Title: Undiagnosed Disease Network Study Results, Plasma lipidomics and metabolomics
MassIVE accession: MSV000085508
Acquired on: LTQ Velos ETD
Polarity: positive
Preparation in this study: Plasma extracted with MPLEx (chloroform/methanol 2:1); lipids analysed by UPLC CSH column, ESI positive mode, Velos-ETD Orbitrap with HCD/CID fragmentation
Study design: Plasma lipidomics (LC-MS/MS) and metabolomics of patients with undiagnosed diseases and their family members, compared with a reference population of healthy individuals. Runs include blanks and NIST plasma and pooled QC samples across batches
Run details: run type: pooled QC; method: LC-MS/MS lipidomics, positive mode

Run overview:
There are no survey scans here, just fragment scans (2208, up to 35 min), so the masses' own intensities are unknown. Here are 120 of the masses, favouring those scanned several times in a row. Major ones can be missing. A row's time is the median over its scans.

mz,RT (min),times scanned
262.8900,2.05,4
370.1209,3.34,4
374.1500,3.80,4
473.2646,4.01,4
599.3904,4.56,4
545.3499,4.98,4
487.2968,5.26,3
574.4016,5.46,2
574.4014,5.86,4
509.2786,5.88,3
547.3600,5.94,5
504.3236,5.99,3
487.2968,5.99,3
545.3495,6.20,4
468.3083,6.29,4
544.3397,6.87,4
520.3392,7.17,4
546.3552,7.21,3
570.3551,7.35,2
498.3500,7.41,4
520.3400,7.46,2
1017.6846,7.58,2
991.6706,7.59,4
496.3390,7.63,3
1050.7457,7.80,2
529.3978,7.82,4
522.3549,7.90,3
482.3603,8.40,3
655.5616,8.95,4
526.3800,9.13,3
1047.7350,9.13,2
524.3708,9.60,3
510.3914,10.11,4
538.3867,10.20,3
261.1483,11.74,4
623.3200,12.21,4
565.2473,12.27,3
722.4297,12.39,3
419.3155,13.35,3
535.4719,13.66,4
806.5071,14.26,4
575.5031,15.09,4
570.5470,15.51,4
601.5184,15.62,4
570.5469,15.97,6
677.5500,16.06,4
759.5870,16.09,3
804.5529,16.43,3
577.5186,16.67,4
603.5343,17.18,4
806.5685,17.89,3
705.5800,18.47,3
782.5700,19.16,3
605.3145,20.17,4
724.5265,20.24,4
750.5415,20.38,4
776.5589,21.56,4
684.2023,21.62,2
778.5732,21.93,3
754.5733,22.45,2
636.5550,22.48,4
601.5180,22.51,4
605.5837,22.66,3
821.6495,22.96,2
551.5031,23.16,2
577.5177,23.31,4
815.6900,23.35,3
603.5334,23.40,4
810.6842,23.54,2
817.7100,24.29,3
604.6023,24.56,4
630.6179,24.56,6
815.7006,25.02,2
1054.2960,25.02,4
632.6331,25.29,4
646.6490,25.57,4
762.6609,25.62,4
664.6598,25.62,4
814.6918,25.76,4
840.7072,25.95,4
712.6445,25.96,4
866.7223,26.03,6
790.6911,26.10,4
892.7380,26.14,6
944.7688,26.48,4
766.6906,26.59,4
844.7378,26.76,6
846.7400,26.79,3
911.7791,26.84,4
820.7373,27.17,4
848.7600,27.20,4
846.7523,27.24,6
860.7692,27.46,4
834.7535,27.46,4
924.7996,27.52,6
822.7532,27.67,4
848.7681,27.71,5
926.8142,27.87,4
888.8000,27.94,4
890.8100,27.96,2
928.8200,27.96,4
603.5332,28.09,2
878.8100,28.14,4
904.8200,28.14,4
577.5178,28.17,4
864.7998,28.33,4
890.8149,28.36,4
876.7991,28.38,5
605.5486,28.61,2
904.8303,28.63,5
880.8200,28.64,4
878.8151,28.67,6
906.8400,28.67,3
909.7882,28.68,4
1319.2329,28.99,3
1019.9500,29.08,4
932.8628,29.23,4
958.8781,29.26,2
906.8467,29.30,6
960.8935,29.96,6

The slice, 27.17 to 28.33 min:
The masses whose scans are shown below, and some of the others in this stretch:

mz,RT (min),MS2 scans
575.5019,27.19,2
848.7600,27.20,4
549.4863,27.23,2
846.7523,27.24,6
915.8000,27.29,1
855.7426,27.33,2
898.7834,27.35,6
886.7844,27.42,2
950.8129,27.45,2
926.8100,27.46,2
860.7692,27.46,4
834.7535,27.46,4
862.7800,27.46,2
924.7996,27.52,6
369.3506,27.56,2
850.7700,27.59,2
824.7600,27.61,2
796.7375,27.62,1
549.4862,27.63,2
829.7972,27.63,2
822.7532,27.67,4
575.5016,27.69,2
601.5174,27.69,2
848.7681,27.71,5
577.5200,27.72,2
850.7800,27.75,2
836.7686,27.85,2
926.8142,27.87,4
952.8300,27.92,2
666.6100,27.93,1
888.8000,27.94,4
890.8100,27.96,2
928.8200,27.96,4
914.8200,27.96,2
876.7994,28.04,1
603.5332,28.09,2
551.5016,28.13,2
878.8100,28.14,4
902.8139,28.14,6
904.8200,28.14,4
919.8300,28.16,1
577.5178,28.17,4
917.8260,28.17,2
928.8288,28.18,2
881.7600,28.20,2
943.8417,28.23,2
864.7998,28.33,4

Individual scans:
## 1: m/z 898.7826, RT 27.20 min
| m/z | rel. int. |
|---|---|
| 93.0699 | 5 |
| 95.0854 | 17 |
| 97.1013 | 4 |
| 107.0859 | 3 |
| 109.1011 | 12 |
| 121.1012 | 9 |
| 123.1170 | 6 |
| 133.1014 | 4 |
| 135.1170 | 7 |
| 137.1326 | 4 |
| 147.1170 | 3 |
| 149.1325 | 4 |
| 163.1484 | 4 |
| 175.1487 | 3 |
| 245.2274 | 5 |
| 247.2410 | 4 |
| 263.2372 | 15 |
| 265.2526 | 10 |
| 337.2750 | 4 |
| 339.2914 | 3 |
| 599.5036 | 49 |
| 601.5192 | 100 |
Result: Lipid: TG 54:5 (C57H100O6, [M+NH4]+).
Annotated peaks: 93.0699 = C7H9+; 95.0854 = C7H11+; 109.1011 = C8H13+; 121.1012 = C9H13+; 123.1170 = C9H15+; 135.1170 = C10H15+; 137.1326 = C10H17+; 149.1325 = C11H17+; 245.2274 = C18H29+; 263.2372 = C18H31O+; 265.2526 = C18H33O+; 337.2750 = C21H37O3+; 599.5036 = C39H67O4+; 601.5192 = C39H69O4+

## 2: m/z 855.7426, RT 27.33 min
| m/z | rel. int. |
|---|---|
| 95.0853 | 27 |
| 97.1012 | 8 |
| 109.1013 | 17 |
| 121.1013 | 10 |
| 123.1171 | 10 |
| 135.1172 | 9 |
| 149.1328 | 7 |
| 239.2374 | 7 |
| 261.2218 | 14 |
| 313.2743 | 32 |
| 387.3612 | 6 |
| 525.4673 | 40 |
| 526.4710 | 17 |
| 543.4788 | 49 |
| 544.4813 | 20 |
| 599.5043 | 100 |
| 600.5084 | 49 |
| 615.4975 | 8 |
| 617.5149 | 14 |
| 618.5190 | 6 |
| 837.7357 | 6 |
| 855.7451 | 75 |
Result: C55H99O6+; most likely C55H98O6 as [M+H]+. No structure assigned. (p = 0.91).
Annotated peaks: 95.0853 = C7H11+; 97.1012 = C7H13+; 109.1013 = C8H13+; 121.1013 = C9H13+; 123.1171 = C9H15+; 135.1172 = C10H15+; 149.1328 = C11H17+; 239.2374 = C16H31O+; 261.2218 = C18H29O+; 313.2743 = C19H37O3+; 387.3612 = C27H47O+; 525.4673 = C36H61O2+; 543.4788 = C36H63O3+; 599.5043 = C39H67O4+; 615.4975 = C39H67O5+; 617.5149 = C39H69O5+; 837.7357 = C55H97O5+; 855.7451 = C55H99O6+ (precursor)

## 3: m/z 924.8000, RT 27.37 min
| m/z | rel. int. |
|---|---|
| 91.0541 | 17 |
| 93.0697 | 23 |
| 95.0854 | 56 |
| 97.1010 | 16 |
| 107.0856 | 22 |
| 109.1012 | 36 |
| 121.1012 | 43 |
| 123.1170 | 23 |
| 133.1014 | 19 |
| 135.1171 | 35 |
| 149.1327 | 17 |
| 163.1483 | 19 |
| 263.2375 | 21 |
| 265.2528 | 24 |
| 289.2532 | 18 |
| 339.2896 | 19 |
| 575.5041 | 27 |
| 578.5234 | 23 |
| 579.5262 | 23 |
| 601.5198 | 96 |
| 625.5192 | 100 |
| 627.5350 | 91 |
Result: [M+NH4]+ of TG 56:6, C59H102O6 (rule-based lipid annotation).
Annotated peaks: 91.0541 = C7H7+; 93.0697 = C7H9+; 95.0854 = C7H11+; 97.1010 = C7H13+; 107.0856 = C8H11+; 109.1012 = C8H13+; 121.1012 = C9H13+; 123.1170 = C9H15+; 133.1014 = C10H13+; 135.1171 = C10H15+; 149.1327 = C11H17+; 163.1483 = C12H19+; 263.2375 = C18H31O+; 265.2528 = C18H33O+; 289.2532 = C20H33O+; 339.2896 = C21H39O3+; 575.5041 = C37H67O4+; 601.5198 = C39H69O4+; 625.5192 = C41H69O4+; 627.5350 = C41H71O4+

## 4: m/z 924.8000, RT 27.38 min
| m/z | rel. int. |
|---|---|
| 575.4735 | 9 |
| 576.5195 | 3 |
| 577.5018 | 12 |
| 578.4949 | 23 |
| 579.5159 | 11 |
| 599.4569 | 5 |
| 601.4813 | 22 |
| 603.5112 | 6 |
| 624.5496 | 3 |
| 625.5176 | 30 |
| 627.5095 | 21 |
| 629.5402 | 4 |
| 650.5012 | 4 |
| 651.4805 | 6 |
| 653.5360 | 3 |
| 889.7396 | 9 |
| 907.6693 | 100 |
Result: The ion is C59H106NO6+. Some main peaks are unassigned, so the spectrum may be mixed.

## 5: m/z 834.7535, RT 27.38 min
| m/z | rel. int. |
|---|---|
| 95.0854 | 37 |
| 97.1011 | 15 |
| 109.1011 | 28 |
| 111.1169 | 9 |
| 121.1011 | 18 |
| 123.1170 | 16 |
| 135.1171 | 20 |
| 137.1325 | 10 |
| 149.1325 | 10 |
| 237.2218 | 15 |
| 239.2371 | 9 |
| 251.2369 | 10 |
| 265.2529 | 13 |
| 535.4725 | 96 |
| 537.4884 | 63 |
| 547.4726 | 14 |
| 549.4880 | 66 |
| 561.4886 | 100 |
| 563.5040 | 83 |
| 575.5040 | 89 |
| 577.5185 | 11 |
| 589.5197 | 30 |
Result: Level 3: TG 49:2 | C52H96O6 | [M+NH4]+.
Annotated peaks: 95.0854 = C7H11+; 97.1011 = C7H13+; 109.1011 = C8H13+; 111.1169 = C8H15+; 121.1011 = C9H13+; 123.1170 = C9H15+; 135.1171 = C10H15+; 137.1325 = C10H17+; 149.1325 = C11H17+; 237.2218 = C16H29O+; 239.2371 = C16H31O+; 251.2369 = C17H31O+; 265.2529 = C18H33O+; 535.4725 = C34H63O4+; 537.4884 = C34H65O4+; 547.4726 = C35H63O4+; 549.4880 = C35H65O4+; 561.4886 = C36H65O4+; 563.5040 = C36H67O4+; 575.5040 = C37H67O4+; 577.5185 = C37H69O4+; 589.5197 = C38H69O4+

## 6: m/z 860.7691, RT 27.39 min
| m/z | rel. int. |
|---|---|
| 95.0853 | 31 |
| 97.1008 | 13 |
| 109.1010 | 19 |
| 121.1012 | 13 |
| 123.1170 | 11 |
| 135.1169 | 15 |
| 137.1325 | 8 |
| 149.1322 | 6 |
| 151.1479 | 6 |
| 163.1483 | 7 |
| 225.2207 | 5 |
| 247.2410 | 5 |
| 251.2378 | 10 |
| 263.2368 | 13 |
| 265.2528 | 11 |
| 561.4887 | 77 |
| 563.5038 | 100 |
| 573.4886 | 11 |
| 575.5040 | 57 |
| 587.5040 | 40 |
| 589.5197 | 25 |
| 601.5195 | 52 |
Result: triacylglycerol; TG 51:3; C54H98O6; [M+NH4]+. Sum composition; the individual chains are not resolved.
Annotated peaks: 95.0853 = C7H11+; 97.1008 = C7H13+; 109.1010 = C8H13+; 121.1012 = C9H13+; 123.1170 = C9H15+; 135.1169 = C10H15+; 137.1325 = C10H17+; 149.1322 = C11H17+; 151.1479 = C11H19+; 163.1483 = C12H19+; 225.2207 = C15H29O+; 251.2378 = C17H31O+; 263.2368 = C18H31O+; 265.2528 = C18H33O+; 561.4887 = C36H65O4+; 563.5038 = C36H67O4+; 573.4886 = C37H65O4+; 575.5040 = C37H67O4+; 587.5040 = C38H67O4+; 589.5197 = C38H69O4+; 601.5195 = C39H69O4+

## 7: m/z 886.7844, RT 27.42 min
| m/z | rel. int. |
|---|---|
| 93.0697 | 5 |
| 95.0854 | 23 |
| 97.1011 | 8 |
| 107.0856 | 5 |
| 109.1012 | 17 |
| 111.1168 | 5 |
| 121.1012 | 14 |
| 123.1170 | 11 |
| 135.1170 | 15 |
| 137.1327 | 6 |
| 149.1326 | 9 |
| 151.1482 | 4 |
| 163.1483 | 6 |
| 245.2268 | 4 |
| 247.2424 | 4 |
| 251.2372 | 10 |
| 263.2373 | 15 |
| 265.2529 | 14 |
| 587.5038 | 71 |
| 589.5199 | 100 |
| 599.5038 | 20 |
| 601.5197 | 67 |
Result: Lipid: TG 53:4 (C56H100O6, [M+NH4]+). Sum composition; the individual chains are not resolved.
Annotated peaks: 93.0697 = C7H9+; 95.0854 = C7H11+; 97.1011 = C7H13+; 107.0856 = C8H11+; 109.1012 = C8H13+; 111.1168 = C8H15+; 121.1012 = C9H13+; 123.1170 = C9H15+; 135.1170 = C10H15+; 137.1327 = C10H17+; 149.1326 = C11H17+; 151.1482 = C11H19+; 163.1483 = C12H19+; 245.2268 = C18H29+; 247.2424 = C18H31+; 251.2372 = C17H31O+; 263.2373 = C18H31O+; 265.2529 = C18H33O+; 587.5038 = C38H67O4+; 589.5199 = C38H69O4+; 599.5038 = C39H67O4+; 601.5197 = C39H69O4+

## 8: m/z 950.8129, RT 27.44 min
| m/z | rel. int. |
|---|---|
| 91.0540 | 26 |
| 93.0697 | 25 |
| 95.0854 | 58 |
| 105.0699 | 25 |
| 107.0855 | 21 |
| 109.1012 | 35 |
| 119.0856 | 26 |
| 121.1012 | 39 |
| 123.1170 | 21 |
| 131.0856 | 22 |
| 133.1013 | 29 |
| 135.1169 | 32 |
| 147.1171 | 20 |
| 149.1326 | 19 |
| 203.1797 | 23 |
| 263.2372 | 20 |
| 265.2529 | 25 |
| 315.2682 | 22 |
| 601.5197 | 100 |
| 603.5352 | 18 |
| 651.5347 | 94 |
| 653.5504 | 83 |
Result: Lipid: TG 58:7 (C61H104O6, [M+NH4]+). Sum composition; the individual chains are not resolved.
Annotated peaks: 91.0540 = C7H7+; 93.0697 = C7H9+; 95.0854 = C7H11+; 105.0699 = C8H9+; 107.0855 = C8H11+; 109.1012 = C8H13+; 119.0856 = C9H11+; 121.1012 = C9H13+; 123.1170 = C9H15+; 131.0856 = C10H11+; 133.1013 = C10H13+; 135.1169 = C10H15+; 147.1171 = C11H15+; 149.1326 = C11H17+; 203.1797 = C15H23+; 263.2372 = C18H31O+; 265.2529 = C18H33O+; 315.2682 = C22H35O+; 601.5197 = C39H69O4+; 603.5352 = C39H71O4+; 651.5347 = C43H71O4+; 653.5504 = C43H73O4+

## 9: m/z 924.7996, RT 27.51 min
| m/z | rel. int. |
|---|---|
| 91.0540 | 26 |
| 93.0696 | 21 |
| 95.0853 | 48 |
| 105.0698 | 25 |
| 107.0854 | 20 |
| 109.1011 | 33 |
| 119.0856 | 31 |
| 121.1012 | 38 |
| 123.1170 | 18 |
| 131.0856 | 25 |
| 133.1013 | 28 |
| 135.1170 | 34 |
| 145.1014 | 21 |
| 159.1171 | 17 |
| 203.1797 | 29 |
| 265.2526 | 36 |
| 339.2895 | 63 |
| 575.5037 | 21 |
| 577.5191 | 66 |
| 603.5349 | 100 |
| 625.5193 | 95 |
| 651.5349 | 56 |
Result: triacylglycerol; TG 56:6; C59H102O6; [M+NH4]+. Only the total of carbons and double bonds is known.
Annotated peaks: 91.0540 = C7H7+; 93.0696 = C7H9+; 95.0853 = C7H11+; 105.0698 = C8H9+; 107.0854 = C8H11+; 109.1011 = C8H13+; 119.0856 = C9H11+; 121.1012 = C9H13+; 123.1170 = C9H15+; 131.0856 = C10H11+; 133.1013 = C10H13+; 135.1170 = C10H15+; 145.1014 = C11H13+; 159.1171 = C12H15+; 203.1797 = C15H23+; 265.2526 = C18H33O+; 339.2895 = C21H39O3+; 575.5037 = C37H67O4+; 577.5191 = C37H69O4+; 603.5349 = C39H71O4+; 625.5193 = C41H69O4+; 651.5349 = C43H71O4+

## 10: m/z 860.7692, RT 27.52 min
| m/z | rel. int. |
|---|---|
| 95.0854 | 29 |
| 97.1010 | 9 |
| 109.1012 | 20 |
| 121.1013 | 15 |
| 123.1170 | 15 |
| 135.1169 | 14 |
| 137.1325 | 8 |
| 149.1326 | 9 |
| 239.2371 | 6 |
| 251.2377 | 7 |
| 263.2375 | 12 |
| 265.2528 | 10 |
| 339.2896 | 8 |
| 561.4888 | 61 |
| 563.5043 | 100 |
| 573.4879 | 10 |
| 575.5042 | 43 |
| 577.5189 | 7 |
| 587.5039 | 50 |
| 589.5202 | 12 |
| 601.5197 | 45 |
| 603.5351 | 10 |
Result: triacylglycerol; TG 51:3; C54H98O6; [M+NH4]+. Sum composition; the individual chains are not resolved.
Annotated peaks: 95.0854 = C7H11+; 97.1010 = C7H13+; 109.1012 = C8H13+; 121.1013 = C9H13+; 123.1170 = C9H15+; 135.1169 = C10H15+; 137.1325 = C10H17+; 149.1326 = C11H17+; 239.2371 = C16H31O+; 251.2377 = C17H31O+; 263.2375 = C18H31O+; 265.2528 = C18H33O+; 339.2896 = C21H39O3+; 561.4888 = C36H65O4+; 563.5043 = C36H67O4+; 573.4879 = C37H65O4+; 575.5042 = C37H67O4+; 577.5189 = C37H69O4+; 587.5039 = C38H67O4+; 589.5202 = C38H69O4+; 601.5197 = C39H69O4+; 603.5351 = C39H71O4+

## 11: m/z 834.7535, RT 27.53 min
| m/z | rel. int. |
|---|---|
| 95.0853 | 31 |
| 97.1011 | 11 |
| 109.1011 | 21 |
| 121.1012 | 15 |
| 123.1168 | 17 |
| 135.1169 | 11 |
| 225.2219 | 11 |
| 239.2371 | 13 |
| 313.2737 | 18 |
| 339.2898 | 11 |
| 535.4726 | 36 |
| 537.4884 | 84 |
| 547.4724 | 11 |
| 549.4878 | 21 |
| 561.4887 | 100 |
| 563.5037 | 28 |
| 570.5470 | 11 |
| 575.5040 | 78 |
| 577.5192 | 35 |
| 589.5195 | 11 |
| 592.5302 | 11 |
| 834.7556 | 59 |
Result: Lipid: TG 49:2 (C52H96O6, [M+NH4]+). Sum composition; the individual chains are not resolved.
Annotated peaks: 95.0853 = C7H11+; 97.1011 = C7H13+; 109.1011 = C8H13+; 121.1012 = C9H13+; 123.1168 = C9H15+; 135.1169 = C10H15+; 225.2219 = C15H29O+; 239.2371 = C16H31O+; 313.2737 = C19H37O3+; 339.2898 = C21H39O3+; 535.4726 = C34H63O4+; 537.4884 = C34H65O4+; 547.4724 = C35H63O4+; 549.4878 = C35H65O4+; 561.4887 = C36H65O4+; 563.5037 = C36H67O4+; 570.5470 = C35H72NO4+; 575.5040 = C37H67O4+; 577.5192 = C37H69O4+; 589.5195 = C38H69O4+; 592.5302 = C37H70NO4+; 834.7556 = C52H100NO6+ (precursor)

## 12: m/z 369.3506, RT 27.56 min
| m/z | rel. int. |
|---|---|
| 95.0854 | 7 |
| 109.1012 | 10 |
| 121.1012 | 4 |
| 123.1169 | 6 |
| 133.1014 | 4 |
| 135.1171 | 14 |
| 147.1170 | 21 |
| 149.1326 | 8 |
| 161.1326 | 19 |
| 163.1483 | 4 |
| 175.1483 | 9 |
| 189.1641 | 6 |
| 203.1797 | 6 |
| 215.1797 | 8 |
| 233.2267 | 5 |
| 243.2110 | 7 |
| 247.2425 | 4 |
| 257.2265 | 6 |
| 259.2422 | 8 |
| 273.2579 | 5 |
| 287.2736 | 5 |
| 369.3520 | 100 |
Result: The ion is C27H45+. (p = 1.00).
Annotated peaks: 95.0854 = C7H11+; 109.1012 = C8H13+; 121.1012 = C9H13+; 123.1169 = C9H15+; 133.1014 = C10H13+; 135.1171 = C10H15+; 147.1170 = C11H15+; 149.1326 = C11H17+; 161.1326 = C12H17+; 163.1483 = C12H19+; 175.1483 = C13H19+; 189.1641 = C14H21+; 203.1797 = C15H23+; 215.1797 = C16H23+; 233.2267 = C17H29+; 243.2110 = C18H27+; 247.2425 = C18H31+; 257.2265 = C19H29+; 259.2422 = C19H31+; 273.2579 = C20H33+; 287.2736 = C21H35+; 369.3520 = C27H45+ (precursor)

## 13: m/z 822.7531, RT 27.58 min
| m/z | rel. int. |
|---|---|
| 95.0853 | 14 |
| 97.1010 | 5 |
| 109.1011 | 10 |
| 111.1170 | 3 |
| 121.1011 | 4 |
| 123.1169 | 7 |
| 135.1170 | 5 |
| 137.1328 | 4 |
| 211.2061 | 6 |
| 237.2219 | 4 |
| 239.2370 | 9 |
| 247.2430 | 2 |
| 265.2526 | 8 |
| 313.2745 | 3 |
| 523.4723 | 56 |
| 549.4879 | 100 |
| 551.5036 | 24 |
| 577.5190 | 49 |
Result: triacylglycerol; TG 48:1; C51H96O6; [M+NH4]+.
Annotated peaks: 95.0853 = C7H11+; 97.1010 = C7H13+; 109.1011 = C8H13+; 121.1011 = C9H13+; 123.1169 = C9H15+; 135.1170 = C10H15+; 211.2061 = C14H27O+; 239.2370 = C16H31O+; 265.2526 = C18H33O+; 523.4723 = C33H63O4+; 549.4879 = C35H65O4+; 551.5036 = C35H67O4+; 577.5190 = C37H69O4+

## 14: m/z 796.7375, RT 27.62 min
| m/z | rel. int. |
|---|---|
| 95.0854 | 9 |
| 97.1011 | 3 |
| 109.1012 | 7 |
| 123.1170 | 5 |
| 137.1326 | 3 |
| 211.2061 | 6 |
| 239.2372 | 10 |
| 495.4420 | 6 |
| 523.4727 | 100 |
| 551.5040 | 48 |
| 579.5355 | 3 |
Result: triacylglycerol; TG 46:0; C49H94O6; [M+NH4]+. Sum composition; the individual chains are not resolved.
Annotated peaks: 95.0854 = C7H11+; 109.1012 = C8H13+; 123.1170 = C9H15+; 211.2061 = C14H27O+; 239.2372 = C16H31O+; 495.4420 = C31H59O4+; 523.4727 = C33H63O4+; 551.5040 = C35H67O4+

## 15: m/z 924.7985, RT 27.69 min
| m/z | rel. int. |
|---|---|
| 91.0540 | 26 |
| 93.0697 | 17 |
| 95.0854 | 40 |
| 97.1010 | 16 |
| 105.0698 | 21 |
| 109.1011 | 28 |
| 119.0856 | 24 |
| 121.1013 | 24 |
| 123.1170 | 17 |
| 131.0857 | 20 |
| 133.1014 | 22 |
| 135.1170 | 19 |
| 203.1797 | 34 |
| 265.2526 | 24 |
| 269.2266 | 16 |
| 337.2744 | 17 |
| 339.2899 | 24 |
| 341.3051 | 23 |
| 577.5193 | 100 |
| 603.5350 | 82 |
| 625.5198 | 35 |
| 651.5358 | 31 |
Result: triacylglycerol; TG 56:6; C59H102O6; [M+NH4]+.
Annotated peaks: 91.0540 = C7H7+; 93.0697 = C7H9+; 95.0854 = C7H11+; 97.1010 = C7H13+; 105.0698 = C8H9+; 109.1011 = C8H13+; 119.0856 = C9H11+; 121.1013 = C9H13+; 123.1170 = C9H15+; 131.0857 = C10H11+; 133.1014 = C10H13+; 135.1170 = C10H15+; 203.1797 = C15H23+; 265.2526 = C18H33O+; 269.2266 = C20H29+; 337.2744 = C21H37O3+; 339.2899 = C21H39O3+; 341.3051 = C21H41O3+; 577.5193 = C37H69O4+; 603.5350 = C39H71O4+; 625.5198 = C41H69O4+; 651.5358 = C43H71O4+

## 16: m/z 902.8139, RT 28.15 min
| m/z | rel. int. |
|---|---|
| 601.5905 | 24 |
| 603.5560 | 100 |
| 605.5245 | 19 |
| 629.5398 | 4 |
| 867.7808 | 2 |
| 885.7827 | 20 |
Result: Tentative composition C57H108NO6+.
Annotated peaks: 601.5905 = C41H77O2+; 603.5560 = C36H75O6+

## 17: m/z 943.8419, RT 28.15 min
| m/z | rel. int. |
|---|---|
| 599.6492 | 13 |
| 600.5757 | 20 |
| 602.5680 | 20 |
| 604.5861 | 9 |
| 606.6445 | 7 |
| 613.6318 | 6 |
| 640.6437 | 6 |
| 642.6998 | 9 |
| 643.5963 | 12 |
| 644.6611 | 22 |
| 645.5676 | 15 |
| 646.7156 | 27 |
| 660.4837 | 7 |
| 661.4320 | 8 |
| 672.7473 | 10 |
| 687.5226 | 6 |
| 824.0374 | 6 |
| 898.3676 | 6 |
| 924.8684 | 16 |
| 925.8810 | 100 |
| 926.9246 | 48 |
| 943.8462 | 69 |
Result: Tentative composition C59H111N2O6+. This ion alone may not settle the call.

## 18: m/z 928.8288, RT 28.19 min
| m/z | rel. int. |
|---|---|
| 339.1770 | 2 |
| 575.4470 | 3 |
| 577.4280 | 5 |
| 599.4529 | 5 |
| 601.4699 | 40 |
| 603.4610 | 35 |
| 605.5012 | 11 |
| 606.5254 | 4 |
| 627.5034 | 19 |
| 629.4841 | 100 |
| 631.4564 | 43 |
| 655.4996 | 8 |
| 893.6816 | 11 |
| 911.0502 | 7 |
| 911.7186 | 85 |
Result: The ion is C59H110NO6+. This scan alone may not settle the call. Some main peaks are unassigned, so the spectrum may be mixed.

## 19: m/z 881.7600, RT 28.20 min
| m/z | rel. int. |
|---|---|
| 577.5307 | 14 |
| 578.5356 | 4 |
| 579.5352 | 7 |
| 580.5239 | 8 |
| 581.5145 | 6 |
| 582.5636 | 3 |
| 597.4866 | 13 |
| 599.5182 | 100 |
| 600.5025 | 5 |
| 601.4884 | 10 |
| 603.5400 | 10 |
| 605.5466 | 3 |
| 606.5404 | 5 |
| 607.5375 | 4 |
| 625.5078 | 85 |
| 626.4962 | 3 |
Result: Tentative composition C55H102NaO6+. This scan alone may not settle the call.

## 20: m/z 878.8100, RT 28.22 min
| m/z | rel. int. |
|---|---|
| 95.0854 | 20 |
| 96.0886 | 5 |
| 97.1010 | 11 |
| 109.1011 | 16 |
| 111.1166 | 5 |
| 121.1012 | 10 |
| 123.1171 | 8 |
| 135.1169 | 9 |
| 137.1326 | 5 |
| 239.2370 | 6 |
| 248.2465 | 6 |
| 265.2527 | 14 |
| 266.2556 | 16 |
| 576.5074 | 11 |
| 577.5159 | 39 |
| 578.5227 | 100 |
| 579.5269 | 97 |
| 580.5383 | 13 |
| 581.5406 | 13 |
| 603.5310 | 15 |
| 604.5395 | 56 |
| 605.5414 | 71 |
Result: Tentative composition C55H106NO6+. The selected precursor is its M+2 isotope peak.

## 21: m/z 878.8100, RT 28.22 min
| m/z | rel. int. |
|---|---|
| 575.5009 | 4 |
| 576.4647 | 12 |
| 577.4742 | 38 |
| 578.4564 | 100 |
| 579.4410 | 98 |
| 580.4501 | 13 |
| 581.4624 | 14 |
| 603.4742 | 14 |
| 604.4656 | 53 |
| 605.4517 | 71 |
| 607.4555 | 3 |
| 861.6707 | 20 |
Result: Tentative composition C55H106NO6+. The selected precursor is its M+2 isotope peak.

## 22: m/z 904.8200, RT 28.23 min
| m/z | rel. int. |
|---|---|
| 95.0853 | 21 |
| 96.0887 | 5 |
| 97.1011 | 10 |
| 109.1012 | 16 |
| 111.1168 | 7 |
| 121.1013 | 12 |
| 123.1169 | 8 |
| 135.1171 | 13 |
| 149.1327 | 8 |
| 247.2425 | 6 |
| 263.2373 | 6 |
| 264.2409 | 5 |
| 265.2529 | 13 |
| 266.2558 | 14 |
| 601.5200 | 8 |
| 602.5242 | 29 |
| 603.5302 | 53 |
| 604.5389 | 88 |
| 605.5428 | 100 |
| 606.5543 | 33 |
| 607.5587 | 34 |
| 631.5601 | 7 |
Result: The ion is C57H108NO6+. The selected precursor is its M+2 isotope peak.

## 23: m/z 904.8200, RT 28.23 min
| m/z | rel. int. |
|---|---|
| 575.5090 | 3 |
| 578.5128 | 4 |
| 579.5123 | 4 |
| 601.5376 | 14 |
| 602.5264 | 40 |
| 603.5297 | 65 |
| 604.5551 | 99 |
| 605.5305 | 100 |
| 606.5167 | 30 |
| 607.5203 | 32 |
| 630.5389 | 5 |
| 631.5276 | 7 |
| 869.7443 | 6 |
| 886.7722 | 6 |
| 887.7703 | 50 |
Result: Tentative composition C57H108NO6+. The selected precursor is its M+2 isotope peak.

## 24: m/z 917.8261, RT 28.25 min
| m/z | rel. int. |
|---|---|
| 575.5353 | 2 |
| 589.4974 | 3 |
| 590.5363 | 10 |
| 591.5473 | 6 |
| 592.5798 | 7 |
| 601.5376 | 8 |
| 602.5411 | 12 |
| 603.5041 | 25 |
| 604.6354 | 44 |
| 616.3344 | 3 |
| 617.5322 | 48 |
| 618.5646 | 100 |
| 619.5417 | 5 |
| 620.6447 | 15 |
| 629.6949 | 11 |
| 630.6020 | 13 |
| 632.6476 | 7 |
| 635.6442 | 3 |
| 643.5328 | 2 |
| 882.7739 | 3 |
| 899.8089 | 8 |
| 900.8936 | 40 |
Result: Tentative composition C57H109N2O6+. This ion alone may not settle the call.

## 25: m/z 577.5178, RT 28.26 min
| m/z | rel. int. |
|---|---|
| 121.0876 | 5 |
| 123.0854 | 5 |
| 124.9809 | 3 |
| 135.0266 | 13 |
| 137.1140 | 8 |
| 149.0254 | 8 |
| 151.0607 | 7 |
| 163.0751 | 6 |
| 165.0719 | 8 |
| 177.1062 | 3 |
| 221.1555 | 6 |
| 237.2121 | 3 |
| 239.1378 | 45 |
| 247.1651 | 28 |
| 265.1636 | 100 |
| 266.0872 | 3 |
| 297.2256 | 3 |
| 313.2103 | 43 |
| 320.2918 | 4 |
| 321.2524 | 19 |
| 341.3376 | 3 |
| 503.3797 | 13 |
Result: The ion is C37H69O4+. This scan alone may not settle the call. Some main peaks are unassigned, so the spectrum may be mixed.

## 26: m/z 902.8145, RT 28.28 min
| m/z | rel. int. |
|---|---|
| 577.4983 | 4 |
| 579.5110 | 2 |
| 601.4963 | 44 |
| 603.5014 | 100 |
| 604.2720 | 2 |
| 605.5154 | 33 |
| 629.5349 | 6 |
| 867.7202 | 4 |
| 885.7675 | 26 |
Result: Tentative composition C57H108NO6+.

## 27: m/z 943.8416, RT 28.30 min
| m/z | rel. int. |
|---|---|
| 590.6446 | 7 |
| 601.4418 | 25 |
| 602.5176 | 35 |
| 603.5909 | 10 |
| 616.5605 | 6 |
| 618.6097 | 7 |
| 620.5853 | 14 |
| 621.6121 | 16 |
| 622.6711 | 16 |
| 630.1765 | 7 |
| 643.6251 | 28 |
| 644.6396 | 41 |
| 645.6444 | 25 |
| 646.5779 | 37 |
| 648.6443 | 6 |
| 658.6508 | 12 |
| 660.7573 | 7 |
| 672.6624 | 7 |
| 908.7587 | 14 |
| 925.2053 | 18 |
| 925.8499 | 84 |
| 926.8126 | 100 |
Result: Tentative composition C59H111N2O6+. This ion alone may not settle the call.

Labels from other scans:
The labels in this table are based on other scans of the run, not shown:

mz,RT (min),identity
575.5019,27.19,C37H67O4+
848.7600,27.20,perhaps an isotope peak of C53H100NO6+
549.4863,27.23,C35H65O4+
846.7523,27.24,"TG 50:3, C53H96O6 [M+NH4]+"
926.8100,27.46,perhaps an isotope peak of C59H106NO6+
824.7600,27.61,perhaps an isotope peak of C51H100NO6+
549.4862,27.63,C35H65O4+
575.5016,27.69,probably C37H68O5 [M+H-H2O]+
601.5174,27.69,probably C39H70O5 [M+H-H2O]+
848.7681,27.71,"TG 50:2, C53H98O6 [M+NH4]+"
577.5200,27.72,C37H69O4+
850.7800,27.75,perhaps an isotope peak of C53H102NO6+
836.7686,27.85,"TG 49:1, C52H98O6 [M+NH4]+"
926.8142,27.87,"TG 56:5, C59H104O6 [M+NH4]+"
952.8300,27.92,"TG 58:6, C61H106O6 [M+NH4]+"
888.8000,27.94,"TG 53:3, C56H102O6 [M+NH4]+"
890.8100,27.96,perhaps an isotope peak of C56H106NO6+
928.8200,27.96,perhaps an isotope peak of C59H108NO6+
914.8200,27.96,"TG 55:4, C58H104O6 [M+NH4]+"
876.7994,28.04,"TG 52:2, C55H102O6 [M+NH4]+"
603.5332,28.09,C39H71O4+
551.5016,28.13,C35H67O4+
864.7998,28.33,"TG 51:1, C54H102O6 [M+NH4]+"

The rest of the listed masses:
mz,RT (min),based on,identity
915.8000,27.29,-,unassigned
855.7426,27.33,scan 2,probably C55H98O6 [M+H]+
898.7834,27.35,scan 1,"TG 54:5, C57H100O6 [M+NH4]+"
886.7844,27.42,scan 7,"TG 53:4, C56H100O6 [M+NH4]+"
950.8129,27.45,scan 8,"TG 58:7, C61H104O6 [M+NH4]+"
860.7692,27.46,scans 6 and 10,"TG 51:3, C54H98O6 [M+NH4]+"
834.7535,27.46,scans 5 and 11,"TG 49:2, C52H96O6 [M+NH4]+"
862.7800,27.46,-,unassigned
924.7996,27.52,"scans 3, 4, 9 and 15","TG 56:6, C59H102O6 [M+NH4]+"
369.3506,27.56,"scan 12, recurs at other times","C27H45+ (perhaps background, or a peak's tail)"
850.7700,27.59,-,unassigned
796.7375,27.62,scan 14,"TG 46:0, C49H94O6 [M+NH4]+"
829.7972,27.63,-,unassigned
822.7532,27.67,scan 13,"TG 48:1, C51H96O6 [M+NH4]+"
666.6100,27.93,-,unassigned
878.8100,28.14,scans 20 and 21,perhaps an isotope peak of C55H106NO6+
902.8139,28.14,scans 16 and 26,tentatively C57H108NO6+
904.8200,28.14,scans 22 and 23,perhaps an isotope peak of C57H108NO6+
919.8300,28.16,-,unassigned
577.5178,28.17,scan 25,probably C37H69O4+ (the spectrum may be mixed)
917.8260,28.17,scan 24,tentatively C57H109N2O6+
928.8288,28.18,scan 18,probably C59H110NO6+ (the spectrum may be mixed)
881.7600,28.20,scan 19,tentatively C55H102NaO6+
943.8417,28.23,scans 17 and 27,tentatively C59H111N2O6+